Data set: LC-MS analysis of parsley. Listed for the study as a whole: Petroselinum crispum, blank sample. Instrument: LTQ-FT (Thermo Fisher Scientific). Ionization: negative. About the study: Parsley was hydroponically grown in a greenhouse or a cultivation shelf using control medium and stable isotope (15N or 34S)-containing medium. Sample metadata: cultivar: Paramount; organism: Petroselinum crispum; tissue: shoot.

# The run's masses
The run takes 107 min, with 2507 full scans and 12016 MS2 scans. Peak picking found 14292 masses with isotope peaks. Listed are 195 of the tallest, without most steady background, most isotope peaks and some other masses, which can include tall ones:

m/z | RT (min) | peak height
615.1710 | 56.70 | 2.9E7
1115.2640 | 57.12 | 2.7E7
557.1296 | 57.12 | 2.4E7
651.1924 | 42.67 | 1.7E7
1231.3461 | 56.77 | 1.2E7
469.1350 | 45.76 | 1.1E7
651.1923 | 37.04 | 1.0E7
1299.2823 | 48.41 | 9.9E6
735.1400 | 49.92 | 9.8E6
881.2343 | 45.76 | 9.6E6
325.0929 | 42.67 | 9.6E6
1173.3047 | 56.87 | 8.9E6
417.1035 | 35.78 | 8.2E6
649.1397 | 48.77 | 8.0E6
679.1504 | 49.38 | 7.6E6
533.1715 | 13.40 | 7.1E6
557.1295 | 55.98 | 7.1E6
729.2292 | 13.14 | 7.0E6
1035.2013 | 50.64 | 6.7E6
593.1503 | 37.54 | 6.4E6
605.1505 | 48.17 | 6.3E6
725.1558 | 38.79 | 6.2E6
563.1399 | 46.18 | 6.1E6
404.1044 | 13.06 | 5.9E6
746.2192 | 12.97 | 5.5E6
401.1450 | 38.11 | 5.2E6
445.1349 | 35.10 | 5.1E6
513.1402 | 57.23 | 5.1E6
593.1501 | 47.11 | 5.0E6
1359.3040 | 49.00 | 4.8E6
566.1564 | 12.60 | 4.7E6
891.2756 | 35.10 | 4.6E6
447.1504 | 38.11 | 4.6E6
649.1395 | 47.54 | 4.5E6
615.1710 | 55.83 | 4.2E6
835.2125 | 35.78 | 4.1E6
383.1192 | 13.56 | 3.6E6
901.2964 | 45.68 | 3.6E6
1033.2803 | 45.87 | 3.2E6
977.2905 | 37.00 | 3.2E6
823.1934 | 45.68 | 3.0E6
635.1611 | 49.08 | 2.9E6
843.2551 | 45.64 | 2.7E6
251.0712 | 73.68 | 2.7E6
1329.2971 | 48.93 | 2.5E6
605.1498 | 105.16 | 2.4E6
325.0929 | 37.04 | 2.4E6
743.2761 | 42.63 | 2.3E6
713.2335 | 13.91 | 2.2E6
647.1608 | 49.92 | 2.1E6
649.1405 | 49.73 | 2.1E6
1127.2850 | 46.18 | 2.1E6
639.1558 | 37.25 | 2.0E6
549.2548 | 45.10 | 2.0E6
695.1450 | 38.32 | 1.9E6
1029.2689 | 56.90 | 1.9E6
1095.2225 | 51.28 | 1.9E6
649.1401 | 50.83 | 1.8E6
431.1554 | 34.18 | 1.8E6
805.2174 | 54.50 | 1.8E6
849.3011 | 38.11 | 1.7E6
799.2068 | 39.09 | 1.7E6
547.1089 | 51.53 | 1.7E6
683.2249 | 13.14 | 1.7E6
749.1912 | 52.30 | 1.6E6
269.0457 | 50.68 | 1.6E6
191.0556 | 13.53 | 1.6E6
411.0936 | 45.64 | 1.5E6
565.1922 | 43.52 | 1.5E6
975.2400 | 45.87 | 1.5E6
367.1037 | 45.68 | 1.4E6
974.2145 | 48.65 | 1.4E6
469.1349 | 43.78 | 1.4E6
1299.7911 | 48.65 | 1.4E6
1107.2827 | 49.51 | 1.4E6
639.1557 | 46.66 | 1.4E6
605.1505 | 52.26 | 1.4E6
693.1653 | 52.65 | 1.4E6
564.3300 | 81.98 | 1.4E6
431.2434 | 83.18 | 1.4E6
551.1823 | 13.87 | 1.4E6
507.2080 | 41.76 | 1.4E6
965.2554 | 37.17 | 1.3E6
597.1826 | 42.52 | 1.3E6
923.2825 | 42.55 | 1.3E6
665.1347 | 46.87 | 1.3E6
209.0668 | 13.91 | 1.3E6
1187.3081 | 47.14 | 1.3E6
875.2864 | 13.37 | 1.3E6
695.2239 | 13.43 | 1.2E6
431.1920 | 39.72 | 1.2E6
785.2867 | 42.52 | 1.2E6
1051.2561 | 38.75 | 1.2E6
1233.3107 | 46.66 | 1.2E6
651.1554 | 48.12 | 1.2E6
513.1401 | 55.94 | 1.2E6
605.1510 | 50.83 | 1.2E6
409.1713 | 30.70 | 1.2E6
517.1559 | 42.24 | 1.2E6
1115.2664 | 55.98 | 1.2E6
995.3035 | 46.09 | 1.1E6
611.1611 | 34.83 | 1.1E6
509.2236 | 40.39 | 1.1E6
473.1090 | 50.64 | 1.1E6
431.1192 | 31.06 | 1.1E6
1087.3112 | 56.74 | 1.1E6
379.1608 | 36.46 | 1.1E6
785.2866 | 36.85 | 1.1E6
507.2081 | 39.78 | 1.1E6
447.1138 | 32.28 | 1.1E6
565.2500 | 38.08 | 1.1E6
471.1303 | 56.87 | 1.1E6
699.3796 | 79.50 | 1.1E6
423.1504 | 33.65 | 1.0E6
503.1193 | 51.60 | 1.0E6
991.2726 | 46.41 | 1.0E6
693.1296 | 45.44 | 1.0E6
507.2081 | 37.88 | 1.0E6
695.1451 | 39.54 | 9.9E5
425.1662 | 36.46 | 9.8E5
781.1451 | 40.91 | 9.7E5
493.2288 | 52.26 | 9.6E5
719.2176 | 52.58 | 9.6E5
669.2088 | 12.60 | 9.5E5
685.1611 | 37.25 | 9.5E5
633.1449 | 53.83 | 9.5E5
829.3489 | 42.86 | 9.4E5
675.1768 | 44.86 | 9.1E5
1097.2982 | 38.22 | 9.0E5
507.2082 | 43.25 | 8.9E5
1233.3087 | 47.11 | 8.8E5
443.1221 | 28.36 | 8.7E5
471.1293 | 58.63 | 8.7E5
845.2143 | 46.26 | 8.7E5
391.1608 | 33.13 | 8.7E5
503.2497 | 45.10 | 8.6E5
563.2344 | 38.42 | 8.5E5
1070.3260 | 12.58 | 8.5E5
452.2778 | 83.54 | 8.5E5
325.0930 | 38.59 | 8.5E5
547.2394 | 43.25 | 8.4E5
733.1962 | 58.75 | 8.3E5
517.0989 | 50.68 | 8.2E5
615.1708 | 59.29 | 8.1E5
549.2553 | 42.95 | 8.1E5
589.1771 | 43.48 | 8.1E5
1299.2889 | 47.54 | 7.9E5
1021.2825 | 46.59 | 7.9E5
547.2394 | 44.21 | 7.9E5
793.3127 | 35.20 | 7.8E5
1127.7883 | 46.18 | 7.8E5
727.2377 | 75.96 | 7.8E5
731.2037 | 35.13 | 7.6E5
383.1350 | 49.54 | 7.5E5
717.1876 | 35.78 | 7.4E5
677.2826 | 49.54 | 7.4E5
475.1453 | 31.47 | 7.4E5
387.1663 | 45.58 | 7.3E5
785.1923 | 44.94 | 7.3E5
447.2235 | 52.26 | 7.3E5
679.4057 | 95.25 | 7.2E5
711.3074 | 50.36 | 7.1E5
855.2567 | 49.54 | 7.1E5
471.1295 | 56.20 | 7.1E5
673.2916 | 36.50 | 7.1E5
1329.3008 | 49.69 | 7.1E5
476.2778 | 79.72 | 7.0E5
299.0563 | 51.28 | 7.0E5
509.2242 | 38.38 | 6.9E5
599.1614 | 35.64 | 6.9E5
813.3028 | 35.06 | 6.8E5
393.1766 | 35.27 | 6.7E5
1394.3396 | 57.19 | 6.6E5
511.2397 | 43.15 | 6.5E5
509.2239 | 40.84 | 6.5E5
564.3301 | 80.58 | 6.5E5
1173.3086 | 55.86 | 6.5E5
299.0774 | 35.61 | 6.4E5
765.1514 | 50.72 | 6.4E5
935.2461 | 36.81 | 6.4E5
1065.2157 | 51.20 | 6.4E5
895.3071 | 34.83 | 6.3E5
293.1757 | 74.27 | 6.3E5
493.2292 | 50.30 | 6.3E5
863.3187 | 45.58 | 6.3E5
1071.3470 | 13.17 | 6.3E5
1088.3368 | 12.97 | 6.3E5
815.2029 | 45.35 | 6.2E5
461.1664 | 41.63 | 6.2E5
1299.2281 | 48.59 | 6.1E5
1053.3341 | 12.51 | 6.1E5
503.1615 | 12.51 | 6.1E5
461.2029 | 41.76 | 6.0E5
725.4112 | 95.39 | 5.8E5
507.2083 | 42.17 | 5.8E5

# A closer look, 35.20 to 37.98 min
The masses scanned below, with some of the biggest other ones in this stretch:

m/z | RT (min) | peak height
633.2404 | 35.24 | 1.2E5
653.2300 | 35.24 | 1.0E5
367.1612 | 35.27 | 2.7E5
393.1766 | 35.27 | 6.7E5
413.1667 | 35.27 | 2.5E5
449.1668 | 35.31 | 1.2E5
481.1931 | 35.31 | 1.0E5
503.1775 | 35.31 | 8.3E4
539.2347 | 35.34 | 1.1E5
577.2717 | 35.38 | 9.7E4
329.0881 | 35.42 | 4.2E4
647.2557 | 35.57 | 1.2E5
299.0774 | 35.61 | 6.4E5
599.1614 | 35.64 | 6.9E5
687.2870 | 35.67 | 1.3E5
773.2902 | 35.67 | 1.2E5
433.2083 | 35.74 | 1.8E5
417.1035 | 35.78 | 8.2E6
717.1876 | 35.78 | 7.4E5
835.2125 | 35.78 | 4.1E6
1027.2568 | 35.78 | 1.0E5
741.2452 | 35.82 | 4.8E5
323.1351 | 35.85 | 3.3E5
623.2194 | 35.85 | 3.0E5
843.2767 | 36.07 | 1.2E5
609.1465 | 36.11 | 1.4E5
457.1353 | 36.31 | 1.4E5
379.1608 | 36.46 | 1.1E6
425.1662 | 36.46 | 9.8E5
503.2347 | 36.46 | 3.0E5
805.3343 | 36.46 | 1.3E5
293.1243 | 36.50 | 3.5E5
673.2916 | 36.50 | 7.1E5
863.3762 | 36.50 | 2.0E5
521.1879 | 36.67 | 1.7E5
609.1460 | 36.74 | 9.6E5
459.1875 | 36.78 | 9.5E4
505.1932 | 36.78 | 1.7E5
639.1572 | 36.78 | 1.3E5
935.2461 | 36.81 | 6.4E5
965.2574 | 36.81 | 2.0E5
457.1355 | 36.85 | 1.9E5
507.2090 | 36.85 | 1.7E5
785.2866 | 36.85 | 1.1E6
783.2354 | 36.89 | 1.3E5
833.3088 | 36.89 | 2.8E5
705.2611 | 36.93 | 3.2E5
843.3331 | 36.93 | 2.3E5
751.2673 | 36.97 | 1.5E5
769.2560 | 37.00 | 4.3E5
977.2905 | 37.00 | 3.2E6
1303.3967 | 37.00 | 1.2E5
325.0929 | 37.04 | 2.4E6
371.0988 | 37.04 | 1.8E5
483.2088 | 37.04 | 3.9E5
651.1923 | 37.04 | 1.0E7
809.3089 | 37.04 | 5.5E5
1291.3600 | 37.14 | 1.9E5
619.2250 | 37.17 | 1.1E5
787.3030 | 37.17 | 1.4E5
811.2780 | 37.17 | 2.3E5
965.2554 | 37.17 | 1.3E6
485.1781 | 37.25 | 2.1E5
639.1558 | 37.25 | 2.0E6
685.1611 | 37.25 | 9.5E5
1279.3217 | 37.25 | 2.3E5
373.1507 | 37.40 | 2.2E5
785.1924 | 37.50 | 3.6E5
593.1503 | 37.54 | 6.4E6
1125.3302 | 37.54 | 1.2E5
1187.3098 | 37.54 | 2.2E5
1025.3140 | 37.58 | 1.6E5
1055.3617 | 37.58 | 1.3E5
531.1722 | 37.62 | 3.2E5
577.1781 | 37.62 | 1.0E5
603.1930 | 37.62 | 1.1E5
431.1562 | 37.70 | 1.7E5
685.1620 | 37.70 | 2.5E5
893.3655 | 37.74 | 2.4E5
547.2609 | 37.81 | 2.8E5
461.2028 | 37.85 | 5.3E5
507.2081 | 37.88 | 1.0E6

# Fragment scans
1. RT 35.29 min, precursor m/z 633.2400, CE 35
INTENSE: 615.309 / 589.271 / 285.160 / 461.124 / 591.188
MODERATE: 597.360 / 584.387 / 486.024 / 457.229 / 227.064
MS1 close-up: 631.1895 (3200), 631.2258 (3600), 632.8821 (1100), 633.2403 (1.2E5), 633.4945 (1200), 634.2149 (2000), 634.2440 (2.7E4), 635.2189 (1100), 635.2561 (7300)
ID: Tentative composition C28H41O16-. A better scan would help confirm this. Some main peaks are unassigned, so the spectrum may be mixed.

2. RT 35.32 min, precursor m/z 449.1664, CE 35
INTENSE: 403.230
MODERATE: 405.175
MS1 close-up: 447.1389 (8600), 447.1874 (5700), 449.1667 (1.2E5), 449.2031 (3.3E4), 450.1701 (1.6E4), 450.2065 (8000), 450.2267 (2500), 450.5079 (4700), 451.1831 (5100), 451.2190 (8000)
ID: Tentative composition C19H29O12-. A better scan would help confirm this. Some main peaks are unassigned, so the spectrum may be mixed.

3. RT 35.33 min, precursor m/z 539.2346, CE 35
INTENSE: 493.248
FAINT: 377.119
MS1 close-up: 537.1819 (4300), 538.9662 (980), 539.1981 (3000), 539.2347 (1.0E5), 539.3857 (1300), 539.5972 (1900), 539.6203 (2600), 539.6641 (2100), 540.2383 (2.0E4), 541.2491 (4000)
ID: Formula candidates: C31H34F3N2OS-, score 0.52. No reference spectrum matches.

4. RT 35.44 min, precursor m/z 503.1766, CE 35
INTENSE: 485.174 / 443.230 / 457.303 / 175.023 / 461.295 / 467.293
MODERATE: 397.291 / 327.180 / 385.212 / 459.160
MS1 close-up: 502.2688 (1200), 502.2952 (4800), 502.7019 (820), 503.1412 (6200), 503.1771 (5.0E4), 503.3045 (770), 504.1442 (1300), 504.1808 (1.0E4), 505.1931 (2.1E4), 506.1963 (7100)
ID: Tentative composition C22H31O13-. Some main peaks are unassigned, so the spectrum may be mixed.

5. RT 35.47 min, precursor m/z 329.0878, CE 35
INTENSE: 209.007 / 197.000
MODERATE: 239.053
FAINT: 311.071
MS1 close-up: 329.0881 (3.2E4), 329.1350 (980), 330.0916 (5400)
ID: Tentative composition C14H17O9-. A better scan would help confirm this.

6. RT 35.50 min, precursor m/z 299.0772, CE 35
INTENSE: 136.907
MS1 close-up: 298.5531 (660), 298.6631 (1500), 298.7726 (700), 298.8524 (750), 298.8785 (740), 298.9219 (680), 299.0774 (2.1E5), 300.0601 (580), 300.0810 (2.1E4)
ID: Tentative composition C13H15O8-. Possibly formed in the source. Some main peaks are unassigned, so the spectrum may be mixed.

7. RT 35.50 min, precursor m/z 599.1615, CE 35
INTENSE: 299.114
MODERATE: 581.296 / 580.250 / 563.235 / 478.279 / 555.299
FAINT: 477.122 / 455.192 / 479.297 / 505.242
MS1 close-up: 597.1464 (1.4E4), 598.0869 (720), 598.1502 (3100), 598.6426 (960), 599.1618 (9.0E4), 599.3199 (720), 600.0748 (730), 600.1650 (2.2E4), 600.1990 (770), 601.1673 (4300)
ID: Tentative composition C26H31O16-.
Peak assignments: 299.114 C14H19O7-

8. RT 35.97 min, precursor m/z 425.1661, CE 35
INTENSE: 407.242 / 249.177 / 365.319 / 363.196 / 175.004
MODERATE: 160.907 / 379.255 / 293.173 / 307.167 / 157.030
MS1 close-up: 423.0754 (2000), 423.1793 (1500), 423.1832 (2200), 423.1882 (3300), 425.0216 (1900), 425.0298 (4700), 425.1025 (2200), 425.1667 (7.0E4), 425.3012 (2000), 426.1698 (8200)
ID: Tentative composition C17H29O12-. A better scan would help confirm this. Some main peaks are unassigned, so the spectrum may be mixed.

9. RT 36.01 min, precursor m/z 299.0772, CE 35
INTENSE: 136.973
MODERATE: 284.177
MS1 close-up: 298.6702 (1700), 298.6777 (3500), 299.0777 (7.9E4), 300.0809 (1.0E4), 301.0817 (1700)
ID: Tentative composition C13H15O8-.

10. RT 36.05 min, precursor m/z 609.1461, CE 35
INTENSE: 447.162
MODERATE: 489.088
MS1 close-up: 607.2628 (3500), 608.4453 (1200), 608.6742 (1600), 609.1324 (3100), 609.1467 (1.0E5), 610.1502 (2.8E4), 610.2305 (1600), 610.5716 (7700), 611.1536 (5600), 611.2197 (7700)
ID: Composition C27H29O16-; not identified further. A better scan would help confirm this.

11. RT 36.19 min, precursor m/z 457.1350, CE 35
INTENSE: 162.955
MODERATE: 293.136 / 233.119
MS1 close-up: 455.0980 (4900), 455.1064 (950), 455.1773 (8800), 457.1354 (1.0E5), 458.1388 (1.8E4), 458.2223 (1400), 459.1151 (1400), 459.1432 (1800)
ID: Formula candidates: C12H31N2O12P2-, score 0.09; C14H26N4O11P-, score 0.08. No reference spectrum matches.

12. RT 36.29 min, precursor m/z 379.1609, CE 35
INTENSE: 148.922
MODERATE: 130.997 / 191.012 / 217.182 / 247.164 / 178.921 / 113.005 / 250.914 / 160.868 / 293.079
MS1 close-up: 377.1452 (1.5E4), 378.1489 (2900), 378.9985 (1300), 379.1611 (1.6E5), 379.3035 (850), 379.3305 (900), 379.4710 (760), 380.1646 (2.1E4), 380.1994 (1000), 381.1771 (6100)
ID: Tentative composition C16H27O10-. Some main peaks are unassigned, so the spectrum may be mixed.

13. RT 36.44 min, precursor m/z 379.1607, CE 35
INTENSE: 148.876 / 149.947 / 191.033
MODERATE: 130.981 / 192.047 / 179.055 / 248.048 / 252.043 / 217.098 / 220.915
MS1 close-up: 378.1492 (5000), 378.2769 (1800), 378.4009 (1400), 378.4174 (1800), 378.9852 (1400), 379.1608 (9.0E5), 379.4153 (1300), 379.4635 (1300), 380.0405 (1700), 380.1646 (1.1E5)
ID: Tentative composition C16H27O10-. Another ion of the same compound would help confirm this. Some main peaks are unassigned, so the spectrum may be mixed.

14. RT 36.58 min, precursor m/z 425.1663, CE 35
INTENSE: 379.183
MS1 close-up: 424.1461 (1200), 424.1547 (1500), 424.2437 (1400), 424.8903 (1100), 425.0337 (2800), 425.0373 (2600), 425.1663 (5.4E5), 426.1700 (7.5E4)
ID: Composition C17H29O12-; not identified further. A better scan would help confirm this. Some main peaks are unassigned, so the spectrum may be mixed.

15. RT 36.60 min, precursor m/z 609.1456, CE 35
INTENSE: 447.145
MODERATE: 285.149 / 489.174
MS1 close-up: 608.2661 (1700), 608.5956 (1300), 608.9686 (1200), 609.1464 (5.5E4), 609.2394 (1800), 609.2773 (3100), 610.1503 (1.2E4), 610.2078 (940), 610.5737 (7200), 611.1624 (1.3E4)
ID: Tentative composition C27H29O16-. A better scan would help confirm this.
Peak assignments: 285.149 C18H21O3-

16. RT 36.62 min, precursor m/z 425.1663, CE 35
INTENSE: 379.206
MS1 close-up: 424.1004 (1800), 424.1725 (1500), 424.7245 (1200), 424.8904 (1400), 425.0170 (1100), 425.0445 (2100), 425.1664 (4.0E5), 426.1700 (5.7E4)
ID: Composition C17H29O12-; not identified further. A better scan would help confirm this. Some main peaks are unassigned, so the spectrum may be mixed.

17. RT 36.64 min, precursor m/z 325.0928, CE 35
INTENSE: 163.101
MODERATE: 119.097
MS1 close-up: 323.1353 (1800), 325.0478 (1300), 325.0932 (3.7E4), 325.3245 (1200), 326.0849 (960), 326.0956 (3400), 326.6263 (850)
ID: Tentative composition C15H17O8-. A better scan would help confirm this. Some main peaks are unassigned, so the spectrum may be mixed.

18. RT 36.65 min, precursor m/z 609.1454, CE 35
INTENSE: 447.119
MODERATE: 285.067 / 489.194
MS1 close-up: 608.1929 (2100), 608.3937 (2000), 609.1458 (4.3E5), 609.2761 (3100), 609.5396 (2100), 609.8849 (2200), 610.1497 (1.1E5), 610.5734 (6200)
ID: Tentative composition C27H29O16-. A better scan would help confirm this.

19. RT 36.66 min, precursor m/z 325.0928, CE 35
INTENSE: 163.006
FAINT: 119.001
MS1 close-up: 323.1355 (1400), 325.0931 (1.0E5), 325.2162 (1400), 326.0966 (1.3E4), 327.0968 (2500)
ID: Tentative composition C15H17O8-. A better scan would help confirm this. Some main peaks are unassigned, so the spectrum may be mixed.

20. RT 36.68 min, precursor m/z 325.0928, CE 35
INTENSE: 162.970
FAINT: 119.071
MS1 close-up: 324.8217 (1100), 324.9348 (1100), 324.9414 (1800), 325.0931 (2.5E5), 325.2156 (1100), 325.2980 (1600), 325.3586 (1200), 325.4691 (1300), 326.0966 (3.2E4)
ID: Tentative composition C15H17O8-. A better scan would help confirm this. Some main peaks are unassigned, so the spectrum may be mixed.

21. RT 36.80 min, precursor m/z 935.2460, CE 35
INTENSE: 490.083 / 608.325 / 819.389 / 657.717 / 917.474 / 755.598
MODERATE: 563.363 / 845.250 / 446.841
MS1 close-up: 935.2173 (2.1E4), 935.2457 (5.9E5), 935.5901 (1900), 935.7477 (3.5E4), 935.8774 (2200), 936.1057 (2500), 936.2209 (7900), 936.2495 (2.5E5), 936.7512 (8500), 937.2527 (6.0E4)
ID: Tentative composition C42H47O24-. Some main peaks are unassigned, so the spectrum may be mixed.

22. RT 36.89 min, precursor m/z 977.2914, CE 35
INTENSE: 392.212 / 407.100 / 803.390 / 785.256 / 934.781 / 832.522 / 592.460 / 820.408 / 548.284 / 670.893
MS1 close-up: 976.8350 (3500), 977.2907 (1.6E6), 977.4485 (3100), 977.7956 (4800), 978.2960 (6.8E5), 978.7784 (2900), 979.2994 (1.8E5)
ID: Tentative composition C45H53O24-. A better scan would help confirm this. Some main peaks are unassigned, so the spectrum may be mixed.

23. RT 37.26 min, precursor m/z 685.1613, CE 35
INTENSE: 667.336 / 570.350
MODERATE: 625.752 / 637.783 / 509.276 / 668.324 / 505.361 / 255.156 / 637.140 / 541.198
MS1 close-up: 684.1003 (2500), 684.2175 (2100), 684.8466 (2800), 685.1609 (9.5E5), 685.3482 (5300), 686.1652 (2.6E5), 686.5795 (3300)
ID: Tentative composition C29H33O19-. A better scan would help confirm this. Some main peaks are unassigned, so the spectrum may be mixed.

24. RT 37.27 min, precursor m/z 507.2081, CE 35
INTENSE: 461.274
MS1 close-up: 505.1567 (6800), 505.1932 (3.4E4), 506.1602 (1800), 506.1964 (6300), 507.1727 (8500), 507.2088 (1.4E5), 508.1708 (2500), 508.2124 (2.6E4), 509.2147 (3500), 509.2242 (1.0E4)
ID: Composition C22H35O13-; not identified further. A better scan would help confirm this. Some main peaks are unassigned, so the spectrum may be mixed.

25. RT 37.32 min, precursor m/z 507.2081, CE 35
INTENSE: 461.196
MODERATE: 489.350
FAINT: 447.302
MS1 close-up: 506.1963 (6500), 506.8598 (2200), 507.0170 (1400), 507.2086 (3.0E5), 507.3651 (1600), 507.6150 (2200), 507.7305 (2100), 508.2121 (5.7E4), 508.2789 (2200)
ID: Composition C22H35O13-; not identified further. A better scan would help confirm this.

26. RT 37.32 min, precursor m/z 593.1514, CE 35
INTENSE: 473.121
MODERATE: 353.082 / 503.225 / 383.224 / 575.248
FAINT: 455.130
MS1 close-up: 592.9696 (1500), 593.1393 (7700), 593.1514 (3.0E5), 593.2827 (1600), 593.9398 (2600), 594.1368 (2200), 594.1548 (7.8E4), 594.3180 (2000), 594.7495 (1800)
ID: Composition C27H29O15-; not identified further. A better scan would help confirm this. Some main peaks are unassigned, so the spectrum may be mixed.

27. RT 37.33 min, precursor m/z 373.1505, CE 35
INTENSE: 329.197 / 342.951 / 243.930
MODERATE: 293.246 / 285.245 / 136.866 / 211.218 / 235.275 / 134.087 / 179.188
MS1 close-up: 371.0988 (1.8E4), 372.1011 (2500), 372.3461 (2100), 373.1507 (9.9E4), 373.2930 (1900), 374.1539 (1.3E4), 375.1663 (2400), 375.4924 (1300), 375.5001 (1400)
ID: Tentative composition C17H25O9-. A better scan would help confirm this. Some main peaks are unassigned, so the spectrum may be mixed.

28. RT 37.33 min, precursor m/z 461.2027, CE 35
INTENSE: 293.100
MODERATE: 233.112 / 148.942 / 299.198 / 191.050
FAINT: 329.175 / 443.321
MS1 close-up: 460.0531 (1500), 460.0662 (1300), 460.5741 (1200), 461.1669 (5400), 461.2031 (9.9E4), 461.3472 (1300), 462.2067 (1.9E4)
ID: Composition C21H33O11-; not identified further. A better scan would help confirm this. Some main peaks are unassigned, so the spectrum may be mixed.

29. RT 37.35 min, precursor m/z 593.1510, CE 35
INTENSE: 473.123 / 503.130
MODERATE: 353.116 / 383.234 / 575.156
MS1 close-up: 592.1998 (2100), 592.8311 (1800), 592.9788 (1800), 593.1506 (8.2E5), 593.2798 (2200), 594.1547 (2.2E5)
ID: Composition C27H29O15-; not identified further. A better scan would help confirm this. Some main peaks are unassigned, so the spectrum may be mixed.

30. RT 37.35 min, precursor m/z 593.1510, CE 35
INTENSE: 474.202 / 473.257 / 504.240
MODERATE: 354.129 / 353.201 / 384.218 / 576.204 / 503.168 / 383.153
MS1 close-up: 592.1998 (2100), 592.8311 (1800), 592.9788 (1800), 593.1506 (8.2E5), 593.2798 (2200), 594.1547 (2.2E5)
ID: Composition C27H29O15-; not identified further. A better scan would help confirm this. Some main peaks are unassigned, so the spectrum may be mixed.

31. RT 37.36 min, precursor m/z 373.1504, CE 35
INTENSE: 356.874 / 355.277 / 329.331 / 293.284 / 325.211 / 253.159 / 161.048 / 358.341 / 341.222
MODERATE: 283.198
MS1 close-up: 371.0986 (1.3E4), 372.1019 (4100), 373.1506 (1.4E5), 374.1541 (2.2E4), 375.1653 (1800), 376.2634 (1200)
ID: Tentative composition C17H25O9-. A better scan would help confirm this. Some main peaks are unassigned, so the spectrum may be mixed.

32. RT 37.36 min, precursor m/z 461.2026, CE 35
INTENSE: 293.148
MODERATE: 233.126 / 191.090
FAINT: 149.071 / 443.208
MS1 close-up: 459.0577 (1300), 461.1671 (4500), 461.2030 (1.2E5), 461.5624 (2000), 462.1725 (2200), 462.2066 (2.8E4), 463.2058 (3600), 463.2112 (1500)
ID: Composition C21H33O11-; not identified further. A better scan would help confirm this.

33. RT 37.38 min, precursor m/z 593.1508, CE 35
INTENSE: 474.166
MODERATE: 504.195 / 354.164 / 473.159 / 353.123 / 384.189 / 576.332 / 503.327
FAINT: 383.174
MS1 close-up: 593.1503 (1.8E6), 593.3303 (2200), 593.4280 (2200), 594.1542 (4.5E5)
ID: Composition C27H29O15-; not identified further. A better scan would help confirm this. Some main peaks are unassigned, so the spectrum may be mixed.

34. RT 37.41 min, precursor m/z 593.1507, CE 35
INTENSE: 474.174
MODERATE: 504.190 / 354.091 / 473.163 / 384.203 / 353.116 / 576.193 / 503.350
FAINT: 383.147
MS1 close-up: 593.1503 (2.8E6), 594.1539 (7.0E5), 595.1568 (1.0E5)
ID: Composition C27H29O15-; not identified further. A better scan would help confirm this. Some main peaks are unassigned, so the spectrum may be mixed.

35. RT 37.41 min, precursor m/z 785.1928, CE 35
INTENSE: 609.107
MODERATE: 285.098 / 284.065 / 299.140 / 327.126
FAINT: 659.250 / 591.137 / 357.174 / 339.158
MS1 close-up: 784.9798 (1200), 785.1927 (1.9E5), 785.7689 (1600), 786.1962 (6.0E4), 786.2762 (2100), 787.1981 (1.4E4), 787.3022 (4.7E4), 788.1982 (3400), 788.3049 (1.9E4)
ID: Tentative composition C37H37O19-. A better scan would help confirm this.

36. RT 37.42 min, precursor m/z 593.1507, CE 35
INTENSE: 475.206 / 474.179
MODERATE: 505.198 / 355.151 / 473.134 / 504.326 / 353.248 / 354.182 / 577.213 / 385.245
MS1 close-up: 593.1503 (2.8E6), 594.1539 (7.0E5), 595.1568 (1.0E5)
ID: Composition C27H29O15-; not identified further. A better scan would help confirm this. Some main peaks are unassigned, so the spectrum may be mixed.

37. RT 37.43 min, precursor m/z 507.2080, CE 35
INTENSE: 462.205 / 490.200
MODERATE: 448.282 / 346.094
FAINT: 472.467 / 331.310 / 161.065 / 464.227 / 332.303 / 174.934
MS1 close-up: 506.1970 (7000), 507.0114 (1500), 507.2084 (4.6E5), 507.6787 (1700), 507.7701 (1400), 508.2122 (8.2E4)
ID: Composition C22H35O13-; not identified further. A better scan would help confirm this. Some main peaks are unassigned, so the spectrum may be mixed.

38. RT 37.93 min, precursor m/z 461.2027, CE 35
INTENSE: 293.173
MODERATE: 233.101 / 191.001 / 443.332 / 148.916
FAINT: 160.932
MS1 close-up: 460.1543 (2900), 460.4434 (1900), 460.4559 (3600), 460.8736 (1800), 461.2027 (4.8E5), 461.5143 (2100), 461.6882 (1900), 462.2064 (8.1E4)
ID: Composition C21H33O11-; not identified further. Another ion of the same compound would help confirm this.

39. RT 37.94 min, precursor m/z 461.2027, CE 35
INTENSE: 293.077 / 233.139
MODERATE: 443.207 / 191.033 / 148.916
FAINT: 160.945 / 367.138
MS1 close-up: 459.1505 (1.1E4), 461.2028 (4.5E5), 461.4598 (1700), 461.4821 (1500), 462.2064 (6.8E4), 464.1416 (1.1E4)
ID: Tentative composition C21H33O11-. Another ion of the same compound would help confirm this. Some main peaks are unassigned, so the spectrum may be mixed.

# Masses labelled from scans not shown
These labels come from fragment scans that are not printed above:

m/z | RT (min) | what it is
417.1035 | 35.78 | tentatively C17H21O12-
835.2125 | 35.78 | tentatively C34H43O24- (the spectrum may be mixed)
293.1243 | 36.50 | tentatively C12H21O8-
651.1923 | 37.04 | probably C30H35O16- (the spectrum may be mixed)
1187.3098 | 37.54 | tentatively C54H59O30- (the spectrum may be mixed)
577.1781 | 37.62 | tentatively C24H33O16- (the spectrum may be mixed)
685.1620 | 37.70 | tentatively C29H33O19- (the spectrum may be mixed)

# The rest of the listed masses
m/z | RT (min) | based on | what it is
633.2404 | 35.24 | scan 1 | tentatively C28H41O16- (the spectrum may be mixed)
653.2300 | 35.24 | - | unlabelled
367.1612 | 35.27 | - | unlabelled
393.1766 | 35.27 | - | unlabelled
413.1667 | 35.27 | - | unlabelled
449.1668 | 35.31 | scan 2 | tentatively C19H29O12- (the spectrum may be mixed)
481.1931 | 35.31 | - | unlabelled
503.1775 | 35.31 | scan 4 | tentatively C22H31O13- (the spectrum may be mixed)
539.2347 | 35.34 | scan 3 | unlabelled
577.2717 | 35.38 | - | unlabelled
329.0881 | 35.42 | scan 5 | tentatively C14H17O9-
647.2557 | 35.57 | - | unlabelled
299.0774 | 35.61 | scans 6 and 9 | tentatively C13H15O8- (the spectrum may be mixed)
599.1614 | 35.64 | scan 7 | tentatively C26H31O16-
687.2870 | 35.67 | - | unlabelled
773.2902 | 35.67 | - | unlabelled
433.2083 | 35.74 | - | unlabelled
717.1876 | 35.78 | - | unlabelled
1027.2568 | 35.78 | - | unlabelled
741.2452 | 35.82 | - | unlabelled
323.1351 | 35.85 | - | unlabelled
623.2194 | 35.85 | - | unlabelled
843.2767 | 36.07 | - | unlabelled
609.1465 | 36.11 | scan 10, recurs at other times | probably C27H29O16- (perhaps background, or a peak's tail)
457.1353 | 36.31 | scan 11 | unlabelled
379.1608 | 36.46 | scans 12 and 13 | tentatively C16H27O10- (the spectrum may be mixed)
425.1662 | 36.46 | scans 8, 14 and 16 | tentatively C17H29O12- (the spectrum may be mixed)
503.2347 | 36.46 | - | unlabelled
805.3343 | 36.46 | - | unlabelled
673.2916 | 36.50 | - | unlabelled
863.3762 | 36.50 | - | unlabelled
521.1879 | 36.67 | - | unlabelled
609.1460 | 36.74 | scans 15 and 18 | tentatively C27H29O16-
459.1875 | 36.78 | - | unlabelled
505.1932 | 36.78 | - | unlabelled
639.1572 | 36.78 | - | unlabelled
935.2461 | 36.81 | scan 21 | tentatively C42H47O24- (the spectrum may be mixed)
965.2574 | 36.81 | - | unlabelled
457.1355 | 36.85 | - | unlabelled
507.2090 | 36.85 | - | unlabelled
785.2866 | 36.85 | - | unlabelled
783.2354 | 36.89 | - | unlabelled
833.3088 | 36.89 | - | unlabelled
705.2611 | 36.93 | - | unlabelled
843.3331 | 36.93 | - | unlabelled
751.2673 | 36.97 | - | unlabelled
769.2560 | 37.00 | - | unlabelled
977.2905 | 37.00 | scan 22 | tentatively C45H53O24- (the spectrum may be mixed)
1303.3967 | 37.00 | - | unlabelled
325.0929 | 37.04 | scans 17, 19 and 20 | tentatively C15H17O8- (the spectrum may be mixed)
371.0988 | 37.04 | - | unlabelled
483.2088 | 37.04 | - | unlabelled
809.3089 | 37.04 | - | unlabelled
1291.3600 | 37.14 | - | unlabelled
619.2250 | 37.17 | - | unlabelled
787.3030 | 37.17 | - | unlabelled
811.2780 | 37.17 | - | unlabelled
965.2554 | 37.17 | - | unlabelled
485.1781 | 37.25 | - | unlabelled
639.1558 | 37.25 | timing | probably [M-H]- of the molecule that gives 685.1611 (tentatively C28H32O17)
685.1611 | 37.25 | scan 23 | tentatively C29H33O19- (the spectrum may be mixed), which with 639.1558 and 1279.3217 fits [M+HCOO]- of C28H32O17
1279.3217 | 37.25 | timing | probably [2M-H]- of the molecule that gives 685.1611 (tentatively C28H32O17)
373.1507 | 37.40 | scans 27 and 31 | tentatively C17H25O9- (the spectrum may be mixed)
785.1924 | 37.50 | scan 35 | tentatively C37H37O19-
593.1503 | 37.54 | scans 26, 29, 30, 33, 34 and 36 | probably C27H29O15- (the spectrum may be mixed)
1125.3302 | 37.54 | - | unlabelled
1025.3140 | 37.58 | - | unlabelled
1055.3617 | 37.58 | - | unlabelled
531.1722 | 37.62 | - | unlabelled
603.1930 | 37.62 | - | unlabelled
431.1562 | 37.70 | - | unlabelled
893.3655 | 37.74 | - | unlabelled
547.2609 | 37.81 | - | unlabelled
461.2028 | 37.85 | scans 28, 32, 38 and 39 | probably C21H33O11- (the spectrum may be mixed)
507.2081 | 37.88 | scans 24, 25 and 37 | probably C22H35O13- (the spectrum may be mixed)

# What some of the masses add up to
- At 37.25 min, 3 masses probably come from one molecule, C28H32O17: 685.1611 [M+HCOO]-, 639.1558 [M-H]- and 1279.3217 [2M-H]-.